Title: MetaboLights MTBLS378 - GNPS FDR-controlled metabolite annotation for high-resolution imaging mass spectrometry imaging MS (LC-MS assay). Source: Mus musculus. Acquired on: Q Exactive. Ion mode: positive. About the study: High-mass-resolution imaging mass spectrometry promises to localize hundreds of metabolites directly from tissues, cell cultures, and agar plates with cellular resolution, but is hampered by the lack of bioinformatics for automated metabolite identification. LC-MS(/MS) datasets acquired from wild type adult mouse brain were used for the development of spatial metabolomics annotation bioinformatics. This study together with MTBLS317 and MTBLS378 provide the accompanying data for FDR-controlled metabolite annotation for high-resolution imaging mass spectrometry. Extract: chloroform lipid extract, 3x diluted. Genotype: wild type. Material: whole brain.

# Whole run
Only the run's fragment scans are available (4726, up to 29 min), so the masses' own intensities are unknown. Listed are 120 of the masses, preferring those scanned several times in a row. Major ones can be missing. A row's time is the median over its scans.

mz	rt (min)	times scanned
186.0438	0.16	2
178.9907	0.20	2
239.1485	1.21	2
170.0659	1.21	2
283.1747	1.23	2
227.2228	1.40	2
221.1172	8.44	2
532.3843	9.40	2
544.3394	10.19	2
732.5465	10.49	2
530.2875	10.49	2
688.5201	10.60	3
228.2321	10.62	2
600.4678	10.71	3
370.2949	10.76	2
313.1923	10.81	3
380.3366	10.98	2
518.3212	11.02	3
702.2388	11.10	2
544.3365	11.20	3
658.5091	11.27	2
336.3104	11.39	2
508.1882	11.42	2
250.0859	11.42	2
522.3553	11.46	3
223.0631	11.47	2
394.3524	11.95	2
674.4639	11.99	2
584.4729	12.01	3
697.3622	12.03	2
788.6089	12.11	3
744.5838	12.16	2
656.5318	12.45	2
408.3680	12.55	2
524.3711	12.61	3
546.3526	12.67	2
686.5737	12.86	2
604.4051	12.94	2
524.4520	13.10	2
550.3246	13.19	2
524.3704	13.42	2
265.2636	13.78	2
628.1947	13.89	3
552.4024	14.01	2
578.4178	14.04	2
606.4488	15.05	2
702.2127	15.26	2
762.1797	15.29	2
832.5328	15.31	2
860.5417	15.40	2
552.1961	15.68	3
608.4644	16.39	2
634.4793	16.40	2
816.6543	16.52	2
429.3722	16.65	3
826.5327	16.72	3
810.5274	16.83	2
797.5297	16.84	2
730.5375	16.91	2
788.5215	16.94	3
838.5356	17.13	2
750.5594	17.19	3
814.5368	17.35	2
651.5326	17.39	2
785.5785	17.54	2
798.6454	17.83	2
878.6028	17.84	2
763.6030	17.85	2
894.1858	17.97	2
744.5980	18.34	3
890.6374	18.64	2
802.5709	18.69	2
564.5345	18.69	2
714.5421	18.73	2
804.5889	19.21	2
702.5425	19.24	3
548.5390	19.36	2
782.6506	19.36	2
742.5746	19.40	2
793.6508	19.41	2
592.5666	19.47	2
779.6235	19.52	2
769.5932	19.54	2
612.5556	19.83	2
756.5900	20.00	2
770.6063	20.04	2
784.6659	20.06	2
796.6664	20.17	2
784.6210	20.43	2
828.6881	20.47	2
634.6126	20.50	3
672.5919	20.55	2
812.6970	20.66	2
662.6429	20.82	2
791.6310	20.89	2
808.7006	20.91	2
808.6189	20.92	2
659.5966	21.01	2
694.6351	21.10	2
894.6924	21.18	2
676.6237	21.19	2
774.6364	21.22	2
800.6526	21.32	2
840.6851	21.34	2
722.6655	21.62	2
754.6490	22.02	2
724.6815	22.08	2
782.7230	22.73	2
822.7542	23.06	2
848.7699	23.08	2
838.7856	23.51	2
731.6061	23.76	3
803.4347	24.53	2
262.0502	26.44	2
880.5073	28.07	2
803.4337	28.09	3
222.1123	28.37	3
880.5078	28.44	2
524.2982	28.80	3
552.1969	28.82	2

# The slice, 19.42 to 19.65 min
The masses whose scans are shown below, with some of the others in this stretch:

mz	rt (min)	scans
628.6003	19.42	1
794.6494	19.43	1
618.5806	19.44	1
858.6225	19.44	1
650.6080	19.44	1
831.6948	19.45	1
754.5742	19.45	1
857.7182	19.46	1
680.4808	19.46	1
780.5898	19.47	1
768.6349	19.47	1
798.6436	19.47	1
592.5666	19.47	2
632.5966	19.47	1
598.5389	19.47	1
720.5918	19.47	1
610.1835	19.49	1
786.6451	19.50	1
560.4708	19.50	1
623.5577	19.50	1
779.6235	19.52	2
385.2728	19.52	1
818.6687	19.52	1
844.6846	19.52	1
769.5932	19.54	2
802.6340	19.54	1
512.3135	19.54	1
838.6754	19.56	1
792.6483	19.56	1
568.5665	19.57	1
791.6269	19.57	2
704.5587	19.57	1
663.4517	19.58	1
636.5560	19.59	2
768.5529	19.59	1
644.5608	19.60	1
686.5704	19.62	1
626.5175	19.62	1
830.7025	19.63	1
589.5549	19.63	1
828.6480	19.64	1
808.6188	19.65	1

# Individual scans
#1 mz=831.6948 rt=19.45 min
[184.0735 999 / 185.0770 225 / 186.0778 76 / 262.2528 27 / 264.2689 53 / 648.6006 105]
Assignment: C47H96N2O7P+; most likely C47H95N2O7P as [M+H]+. No structure assigned.
Assigned peaks:
  264.2689 = C18H34N+

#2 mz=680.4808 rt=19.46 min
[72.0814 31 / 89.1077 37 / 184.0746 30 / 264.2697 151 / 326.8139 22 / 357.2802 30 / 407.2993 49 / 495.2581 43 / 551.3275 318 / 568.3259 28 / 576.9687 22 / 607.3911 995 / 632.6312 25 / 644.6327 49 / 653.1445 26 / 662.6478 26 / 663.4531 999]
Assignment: [M+NH4]+ of C42H63O4P; best candidate, uncertain: Tris(2,4-di-tert-butylphenyl)phosphate, CC(C)(C)c1ccc(OP(=O)(Oc2ccc(C(C)(C)C)cc2C(C)(C)C)Oc2ccc(C(C)(C)C)cc2C(C)(C)C)c(C(C)(C)C)c1. This scan alone may not settle the call.
Assigned peaks:
  663.4531 = C42H64O4P+ loss of NH3
  607.3911 = C38H56O4P+ loss of C4H11N
  551.3275 = C34H48O4P+
  264.2697 = C18H34N+
Candidates for C42H63O4P [M+NH4]+, with the chance of each:
  Tris(2,4-di-tert-butylphenyl)phosphate, CC(C)(C)c1ccc(OP(=O)(Oc2ccc(C(C)(C)C)cc2C(C)(C)C)Oc2ccc(C(C)(C)C)cc2C(C)(C)C)c(C(C)(C)C)c1 0.68
  other 0.32

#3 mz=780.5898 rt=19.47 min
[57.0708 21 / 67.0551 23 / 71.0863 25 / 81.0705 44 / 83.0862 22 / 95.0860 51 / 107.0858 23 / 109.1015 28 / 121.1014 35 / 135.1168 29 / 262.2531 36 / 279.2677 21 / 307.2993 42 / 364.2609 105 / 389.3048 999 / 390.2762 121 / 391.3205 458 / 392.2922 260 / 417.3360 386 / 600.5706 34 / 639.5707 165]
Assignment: C45H83NO7P+; most likely C45H82NO7P as [M+H]+. No structure assigned. Likely class: Glycerophospholipids.
Assigned peaks:
  639.5707 = C43H75O3+
  417.3360 = C27H45O3+
  392.2922 = C20H43NO4P+
  391.3205 = C25H43O3+
  390.2762 = C20H41NO4P+
  389.3048 = C25H41O3+
  364.2609 = C18H39NO4P+
  307.2993 = C21H39O+
  95.0860 = C7H11+
  81.0705 = C6H9+

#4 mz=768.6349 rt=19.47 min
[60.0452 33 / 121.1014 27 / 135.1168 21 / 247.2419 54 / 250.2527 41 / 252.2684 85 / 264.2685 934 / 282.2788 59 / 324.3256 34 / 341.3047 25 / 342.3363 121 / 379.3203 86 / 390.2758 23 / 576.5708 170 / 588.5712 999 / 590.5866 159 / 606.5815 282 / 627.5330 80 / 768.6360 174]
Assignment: [M+H]+ of HexCer 18:1;O2/21:1, C45H85NO8 (rule-based lipid annotation).
Assigned peaks:
  768.6360 = C45H86NO8+ (precursor)
  606.5815 = C39H76NO3+
  590.5866 = C39H76NO2+
  588.5712 = C39H74NO2+
  576.5708 = C38H74NO2+
  379.3203 = C24H43O3+
  342.3363 = C21H44NO2+
  282.2788 = C18H36NO+
  264.2685 = C18H34N+
  252.2684 = C17H34N+
  250.2527 = C17H32N+
  247.2419 = C18H31+

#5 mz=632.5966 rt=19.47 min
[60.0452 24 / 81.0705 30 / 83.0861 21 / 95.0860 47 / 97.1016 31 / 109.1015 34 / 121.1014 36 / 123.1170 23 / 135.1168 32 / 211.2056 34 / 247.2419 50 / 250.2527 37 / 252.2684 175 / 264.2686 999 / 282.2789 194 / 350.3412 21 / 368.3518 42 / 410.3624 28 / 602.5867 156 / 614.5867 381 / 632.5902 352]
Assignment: [M+H]+ of Cer 18:1;O2/23:2, C41H77NO3 (rule-based lipid annotation).
Assigned peaks:
  632.5902 = C41H78NO3+ (precursor)
  614.5867 = C41H76NO2+ loss of H2O
  602.5867 = C40H76NO2+ loss of CH2O
  368.3518 = C23H46NO2+
  282.2789 = C18H36NO+
  264.2686 = C18H34N+
  252.2684 = C17H34N+
  247.2419 = C18H31+
  95.0860 = C7H11+

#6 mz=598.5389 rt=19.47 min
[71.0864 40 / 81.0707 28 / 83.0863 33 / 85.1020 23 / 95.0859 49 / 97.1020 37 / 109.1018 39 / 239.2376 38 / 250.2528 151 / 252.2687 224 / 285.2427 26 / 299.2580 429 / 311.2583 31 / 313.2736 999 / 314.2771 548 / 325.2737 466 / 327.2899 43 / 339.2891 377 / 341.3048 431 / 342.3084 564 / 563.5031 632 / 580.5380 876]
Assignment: Ion formula C36H72NO5+; adduct and structure open.
Assigned peaks:
  563.5031 = C36H67O4+ loss of H2O + NH3
  341.3048 = C21H41O3+
  339.2891 = C21H39O3+
  327.2899 = C20H39O3+
  325.2737 = C20H37O3+
  313.2736 = C19H37O3+
  299.2580 = C18H35O3+
  252.2687 = C17H34N+
  250.2528 = C17H32N+
  95.0859 = C7H11+

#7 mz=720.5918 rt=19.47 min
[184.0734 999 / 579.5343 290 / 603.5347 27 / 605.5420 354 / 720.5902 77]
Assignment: Probably PC O-32:0, C40H82NO7P, as [M+H]+.
Assigned peaks:
  720.5902 = C40H83NO7P+ (precursor)
  579.5343 = C37H71O4+

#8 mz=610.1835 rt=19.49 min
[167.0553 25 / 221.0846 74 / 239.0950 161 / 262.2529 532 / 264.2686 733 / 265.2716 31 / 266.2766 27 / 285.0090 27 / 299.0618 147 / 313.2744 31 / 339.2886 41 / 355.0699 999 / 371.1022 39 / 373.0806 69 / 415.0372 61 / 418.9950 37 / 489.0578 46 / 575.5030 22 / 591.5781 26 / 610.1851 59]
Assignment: Likely siloxane background ion.

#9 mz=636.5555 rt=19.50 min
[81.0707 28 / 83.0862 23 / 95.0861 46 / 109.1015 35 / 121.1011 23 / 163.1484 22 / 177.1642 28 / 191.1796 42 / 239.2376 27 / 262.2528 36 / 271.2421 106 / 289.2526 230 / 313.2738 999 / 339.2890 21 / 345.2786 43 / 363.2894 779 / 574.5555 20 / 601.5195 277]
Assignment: Level 3: DG 16:0_20:3 | C39H70O5 | [M+NH4]+. Chain lengths come from the fragments; sn-positions and double-bond positions are open.
Assigned peaks:
  601.5195 = C39H69O4+ loss of H2O + NH3
  363.2894 = C23H39O3+
  345.2786 = C23H37O2+
  313.2738 = C19H37O3+
  289.2526 = C20H33O+
  271.2421 = C20H31+
  191.1796 = C14H23+
  95.0861 = C7H11+

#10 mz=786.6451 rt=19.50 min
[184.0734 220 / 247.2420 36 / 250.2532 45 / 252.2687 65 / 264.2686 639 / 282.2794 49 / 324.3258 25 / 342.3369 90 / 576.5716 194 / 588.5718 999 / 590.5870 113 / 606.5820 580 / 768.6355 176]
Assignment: C45H88NO9+; most likely C45H87NO9 as [M+H]+. No structure assigned. Likely class: Fatty Acyls.
Assigned peaks:
  768.6355 = C45H86NO8+ loss of H2O
  606.5820 = C39H76NO3+
  590.5870 = C39H76NO2+
  588.5718 = C39H74NO2+
  576.5716 = C38H74NO2+
  342.3369 = C21H44NO2+
  282.2794 = C18H36NO+
  264.2686 = C18H34N+
  252.2687 = C17H34N+
  250.2532 = C17H32N+

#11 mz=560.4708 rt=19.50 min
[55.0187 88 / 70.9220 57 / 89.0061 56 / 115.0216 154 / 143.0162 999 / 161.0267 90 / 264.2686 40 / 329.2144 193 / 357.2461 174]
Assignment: Tentatively dodecyl 3-(3-oxo-3-tetradecoxypropyl)sulfanylpropanoate, CCCCCCCCCCCCCCOC(=O)CCSCCC(=O)OCCCCCCCCCCCC or a related isomer (C32H62O4S, [M+NH4]+).
Assigned peaks:
  264.2686 = C18H34N+
  161.0267 = C6H9O3S+
  143.0162 = C6H7O2S+
  115.0216 = C5H7OS+
  89.0061 = C3H5OS+
  55.0187 = C3H3O+

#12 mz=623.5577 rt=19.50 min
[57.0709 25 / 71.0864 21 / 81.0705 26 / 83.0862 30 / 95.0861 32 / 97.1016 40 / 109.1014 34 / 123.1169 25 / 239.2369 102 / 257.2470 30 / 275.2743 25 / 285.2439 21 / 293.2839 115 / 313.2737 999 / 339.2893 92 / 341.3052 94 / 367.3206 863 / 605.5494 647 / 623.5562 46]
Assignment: Best ion formula, uncertain: C39H75O5+.
Assigned peaks:
  623.5562 = C39H75O5+ (precursor)
  605.5494 = C39H73O4+ loss of H2O
  367.3206 = C23H43O3+
  341.3052 = C21H41O3+
  339.2893 = C21H39O3+
  313.2737 = C19H37O3+
  293.2839 = C20H37O+
  239.2369 = C16H31O+

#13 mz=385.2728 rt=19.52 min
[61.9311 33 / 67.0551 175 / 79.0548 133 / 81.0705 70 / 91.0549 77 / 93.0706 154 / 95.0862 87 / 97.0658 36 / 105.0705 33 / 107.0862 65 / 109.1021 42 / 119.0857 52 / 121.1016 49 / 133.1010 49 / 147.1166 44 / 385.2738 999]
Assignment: Ion formula C25H37O3+; adduct and structure open.
Assigned peaks:
  385.2738 = C25H37O3+ (precursor)
  147.1166 = C11H15+
  133.1010 = C10H13+
  121.1016 = C9H13+
  119.0857 = C9H11+
  109.1021 = C8H13+
  107.0862 = C8H11+
  105.0705 = C8H9+
  97.0658 = C6H9O+
  95.0862 = C7H11+
  93.0706 = C7H9+
  91.0549 = C7H7+
  81.0705 = C6H9+
  79.0548 = C6H7+
  67.0551 = C5H7+

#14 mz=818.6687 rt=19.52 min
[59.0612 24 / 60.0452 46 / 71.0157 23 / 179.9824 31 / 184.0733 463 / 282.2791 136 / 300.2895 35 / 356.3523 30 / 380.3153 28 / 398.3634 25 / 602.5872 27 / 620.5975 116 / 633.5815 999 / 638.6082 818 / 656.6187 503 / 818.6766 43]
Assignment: Level 3: related to HexCer 38:0;O4, with +C2H4 (+28.0313 Da). Ion C46H92NO10+, neutral C46H91NO10. The link is tentative.
Assigned peaks:
  818.6766 = C46H92NO10+ (precursor)
  656.6187 = C40H82NO5+
  638.6082 = C40H80NO4+
  398.3634 = C24H48NO3+
  356.3523 = C22H46NO2+
  300.2895 = C18H38NO2+
  282.2791 = C18H36NO+

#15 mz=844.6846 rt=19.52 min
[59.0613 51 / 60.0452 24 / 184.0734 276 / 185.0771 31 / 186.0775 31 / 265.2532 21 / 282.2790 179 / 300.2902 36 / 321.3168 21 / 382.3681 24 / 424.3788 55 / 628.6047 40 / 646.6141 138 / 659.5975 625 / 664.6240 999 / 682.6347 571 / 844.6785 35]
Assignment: Lipid HexCer 42:1;O4 (C48H93NO10, [M+H]+); chains and positions are not fixed.
Assigned peaks:
  844.6785 = C48H94NO10+ (precursor)
  682.6347 = C42H84NO5+
  664.6240 = C42H82NO4+
  646.6141 = C42H80NO3+
  424.3788 = C26H50NO3+
  282.2790 = C18H36NO+

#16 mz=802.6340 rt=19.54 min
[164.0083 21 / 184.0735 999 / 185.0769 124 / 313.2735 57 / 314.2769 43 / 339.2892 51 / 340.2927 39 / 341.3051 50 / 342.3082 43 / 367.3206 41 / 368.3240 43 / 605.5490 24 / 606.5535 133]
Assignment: Lipid: PC 37:1 (C45H88NO8P, [M+H]+).
Assigned peaks:
  367.3206 = C23H43O3+
  341.3051 = C21H41O3+
  339.2892 = C21H39O3+
  313.2735 = C19H37O3+

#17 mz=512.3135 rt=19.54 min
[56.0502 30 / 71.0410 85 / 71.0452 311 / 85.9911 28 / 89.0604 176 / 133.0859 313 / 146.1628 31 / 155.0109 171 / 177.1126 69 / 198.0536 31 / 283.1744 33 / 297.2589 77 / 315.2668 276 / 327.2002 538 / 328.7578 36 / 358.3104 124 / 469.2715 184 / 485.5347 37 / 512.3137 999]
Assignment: Fragments with one fitting formula: 133.0859 C6H13O3+, 89.0604 C4H9O2+, 56.0502 C3H6N+. Often a marker: 133.0859 (polyethylene glycol unit), 89.0604 (polyethylene glycol unit); isomers are possible.

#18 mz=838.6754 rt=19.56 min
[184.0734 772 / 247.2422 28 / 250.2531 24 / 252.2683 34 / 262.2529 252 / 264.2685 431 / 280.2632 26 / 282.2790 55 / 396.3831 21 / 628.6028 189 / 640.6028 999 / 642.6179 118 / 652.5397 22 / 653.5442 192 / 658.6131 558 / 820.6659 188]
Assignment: Mass differences fit H2O to 820.6659, C6H12O6 to 658.6131.

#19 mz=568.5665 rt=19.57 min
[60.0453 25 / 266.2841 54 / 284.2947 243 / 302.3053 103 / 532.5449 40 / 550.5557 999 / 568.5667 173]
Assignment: C36H73NO3, seen as [M+H]+: Cer 36:0;O2. Compound class: ceramide.
Assigned peaks:
  568.5667 = C36H74NO3+ (precursor)
  550.5557 = C36H72NO2+ loss of H2O
  532.5449 = C36H70NO+ loss of 2 H2O
  302.3053 = C18H40NO2+
  284.2947 = C18H38NO+
  266.2841 = C18H36N+
  60.0453 = C2H6NO+

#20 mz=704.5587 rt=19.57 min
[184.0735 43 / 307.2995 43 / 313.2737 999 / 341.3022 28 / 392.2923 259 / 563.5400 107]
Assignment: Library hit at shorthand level: PE O-34:1 | C39H78NO7P | [M+H]+. Sum composition; the individual chains are not resolved. Belongs to ether phosphatidylethanolamine.
Assigned peaks:
  563.5400 = C37H71O3+
  392.2923 = C20H43NO4P+
  313.2737 = C19H37O3+

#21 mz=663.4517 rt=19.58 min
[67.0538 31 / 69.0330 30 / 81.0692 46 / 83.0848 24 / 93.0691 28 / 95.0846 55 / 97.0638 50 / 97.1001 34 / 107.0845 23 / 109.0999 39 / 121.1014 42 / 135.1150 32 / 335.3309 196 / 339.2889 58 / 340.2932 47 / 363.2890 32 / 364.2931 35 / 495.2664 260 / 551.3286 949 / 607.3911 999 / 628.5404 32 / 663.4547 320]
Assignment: [M+H]+ of C42H63O4P, probably Tris(2,4-di-tert-butylphenyl)phosphate, CC(C)(C)c1ccc(OP(=O)(Oc2ccc(C(C)(C)C)cc2C(C)(C)C)Oc2ccc(C(C)(C)C)cc2C(C)(C)C)c(C(C)(C)C)c1. Likely class: Organic phosphoric acids and derivatives.
Assigned peaks:
  663.4547 = C42H64O4P+ (precursor)
  607.3911 = C38H56O4P+ loss of C4H8
  551.3286 = C34H48O4P+
  495.2664 = C30H40O4P+
  335.3309 = C23H43O+
  121.1014 = C9H13+
  97.0638 = C6H9O+
  95.0846 = C7H11+
  81.0692 = C6H9+
Candidates for C42H63O4P [M+H]+, with the chance of each:
  Tris(2,4-di-tert-butylphenyl)phosphate, CC(C)(C)c1ccc(OP(=O)(Oc2ccc(C(C)(C)C)cc2C(C)(C)C)Oc2ccc(C(C)(C)C)cc2C(C)(C)C)c(C(C)(C)C)c1 0.74
  other 0.26

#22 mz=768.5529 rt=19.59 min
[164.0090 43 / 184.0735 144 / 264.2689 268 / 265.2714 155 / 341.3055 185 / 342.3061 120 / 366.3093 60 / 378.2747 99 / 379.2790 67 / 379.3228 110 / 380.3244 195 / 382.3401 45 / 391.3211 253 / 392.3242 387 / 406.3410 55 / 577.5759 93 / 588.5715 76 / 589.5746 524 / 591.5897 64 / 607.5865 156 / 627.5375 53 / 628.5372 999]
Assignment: Best ion formula, uncertain: C43H79NO8P+. Likely class: Glycerophospholipids.
Assigned peaks:
  627.5375 = C41H71O4+
  588.5715 = C39H74NO2+
  391.3211 = C25H43O3+
  379.3228 = C27H41N+•
  341.3055 = C21H41O3+
  264.2689 = C18H34N+

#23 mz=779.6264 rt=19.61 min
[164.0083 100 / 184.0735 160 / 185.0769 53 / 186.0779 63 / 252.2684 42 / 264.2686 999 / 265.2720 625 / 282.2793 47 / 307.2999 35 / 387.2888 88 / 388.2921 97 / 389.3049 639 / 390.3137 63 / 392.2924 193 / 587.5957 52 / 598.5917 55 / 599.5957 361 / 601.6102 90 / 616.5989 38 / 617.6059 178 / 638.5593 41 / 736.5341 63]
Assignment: Tentatively the lipid PC 34:0 (C42H84NO8P, [M+NH4]+).
Assigned peaks:
  599.5957 = C38H79O4+
  598.5917 = C41H76NO+
  392.2924 = C20H43NO4P+
  390.3137 = C21H45NO3P+
  389.3049 = C25H41O3+
  387.2888 = C25H39O3+
  282.2793 = C18H36NO+
  264.2686 = C18H34N+
  252.2684 = C17H34N+

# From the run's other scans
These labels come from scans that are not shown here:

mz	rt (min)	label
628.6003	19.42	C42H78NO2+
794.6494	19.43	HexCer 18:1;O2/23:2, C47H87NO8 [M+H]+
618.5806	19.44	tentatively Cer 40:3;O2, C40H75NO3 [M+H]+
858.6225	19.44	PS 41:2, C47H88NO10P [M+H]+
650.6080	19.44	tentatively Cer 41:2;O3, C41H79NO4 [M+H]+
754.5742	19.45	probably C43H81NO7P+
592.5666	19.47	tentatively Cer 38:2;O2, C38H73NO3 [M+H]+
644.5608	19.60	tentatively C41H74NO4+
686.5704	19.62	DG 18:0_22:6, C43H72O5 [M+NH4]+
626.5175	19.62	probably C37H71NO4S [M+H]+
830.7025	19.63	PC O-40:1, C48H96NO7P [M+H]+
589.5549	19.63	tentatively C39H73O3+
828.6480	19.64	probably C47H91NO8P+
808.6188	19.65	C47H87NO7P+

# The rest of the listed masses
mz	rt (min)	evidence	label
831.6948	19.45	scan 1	probably C47H95N2O7P [M+H]+
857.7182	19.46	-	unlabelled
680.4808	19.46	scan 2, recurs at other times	tentatively Tris(2,4-di-tert-butylphenyl)phosphate, C42H63O4P [M+NH4]+, usually a lab contaminant (perhaps background, or a peak's tail)
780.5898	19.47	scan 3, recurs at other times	probably C45H82NO7P [M+H]+ (perhaps background, or a peak's tail)
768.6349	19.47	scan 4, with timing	HexCer 18:1;O2/21:1, C45H85NO8 [M+H]+, though it may just be [M+H-H2O]+ of the molecule that gives 786.6451 (C45H87NO9)
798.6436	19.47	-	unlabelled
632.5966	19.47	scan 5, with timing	Cer 18:1;O2/23:2, C41H77NO3 [M+H]+, though it may just be [M+H-H2O]+ of the molecule that gives 650.6080 (tentatively Cer 41:2;O3)
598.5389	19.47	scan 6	C36H72NO5+
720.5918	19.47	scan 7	likely PC O-32:0, C40H82NO7P [M+H]+
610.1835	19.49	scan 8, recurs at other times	probably a siloxane background ion (perhaps background, or a peak's tail)
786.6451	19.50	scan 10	probably C45H87NO9 [M+H]+
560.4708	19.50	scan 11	tentatively dodecyl 3-(3-oxo-3-tetradecoxypropyl)sulfanylpropanoate or an isomer, C32H62O4S [M+NH4]+, usually a lab contaminant
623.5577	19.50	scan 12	tentatively C39H75O5+
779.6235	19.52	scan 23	tentatively PC 34:0, C42H84NO8P [M+NH4]+
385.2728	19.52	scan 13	C25H37O3+
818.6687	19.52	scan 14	C46H92NO10+
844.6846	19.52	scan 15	HexCer 42:1;O4, C48H93NO10 [M+H]+
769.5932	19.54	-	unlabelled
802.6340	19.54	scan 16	PC 37:1, C45H88NO8P [M+H]+
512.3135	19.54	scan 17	unlabelled
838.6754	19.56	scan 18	unlabelled
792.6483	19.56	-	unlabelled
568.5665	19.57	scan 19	putatively Cer 36:0;O2, C36H73NO3 [M+H]+
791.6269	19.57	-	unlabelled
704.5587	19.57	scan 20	putatively PE O-34:1, C39H78NO7P [M+H]+
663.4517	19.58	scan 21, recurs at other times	likely Tris(2,4-di-tert-butylphenyl)phosphate, C42H63O4P [M+H]+, usually a lab contaminant (perhaps background, or a peak's tail)
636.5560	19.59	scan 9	DG 16:0_20:3, C39H70O5 [M+NH4]+
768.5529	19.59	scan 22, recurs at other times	tentatively C43H79NO8P+ (perhaps background, or a peak's tail)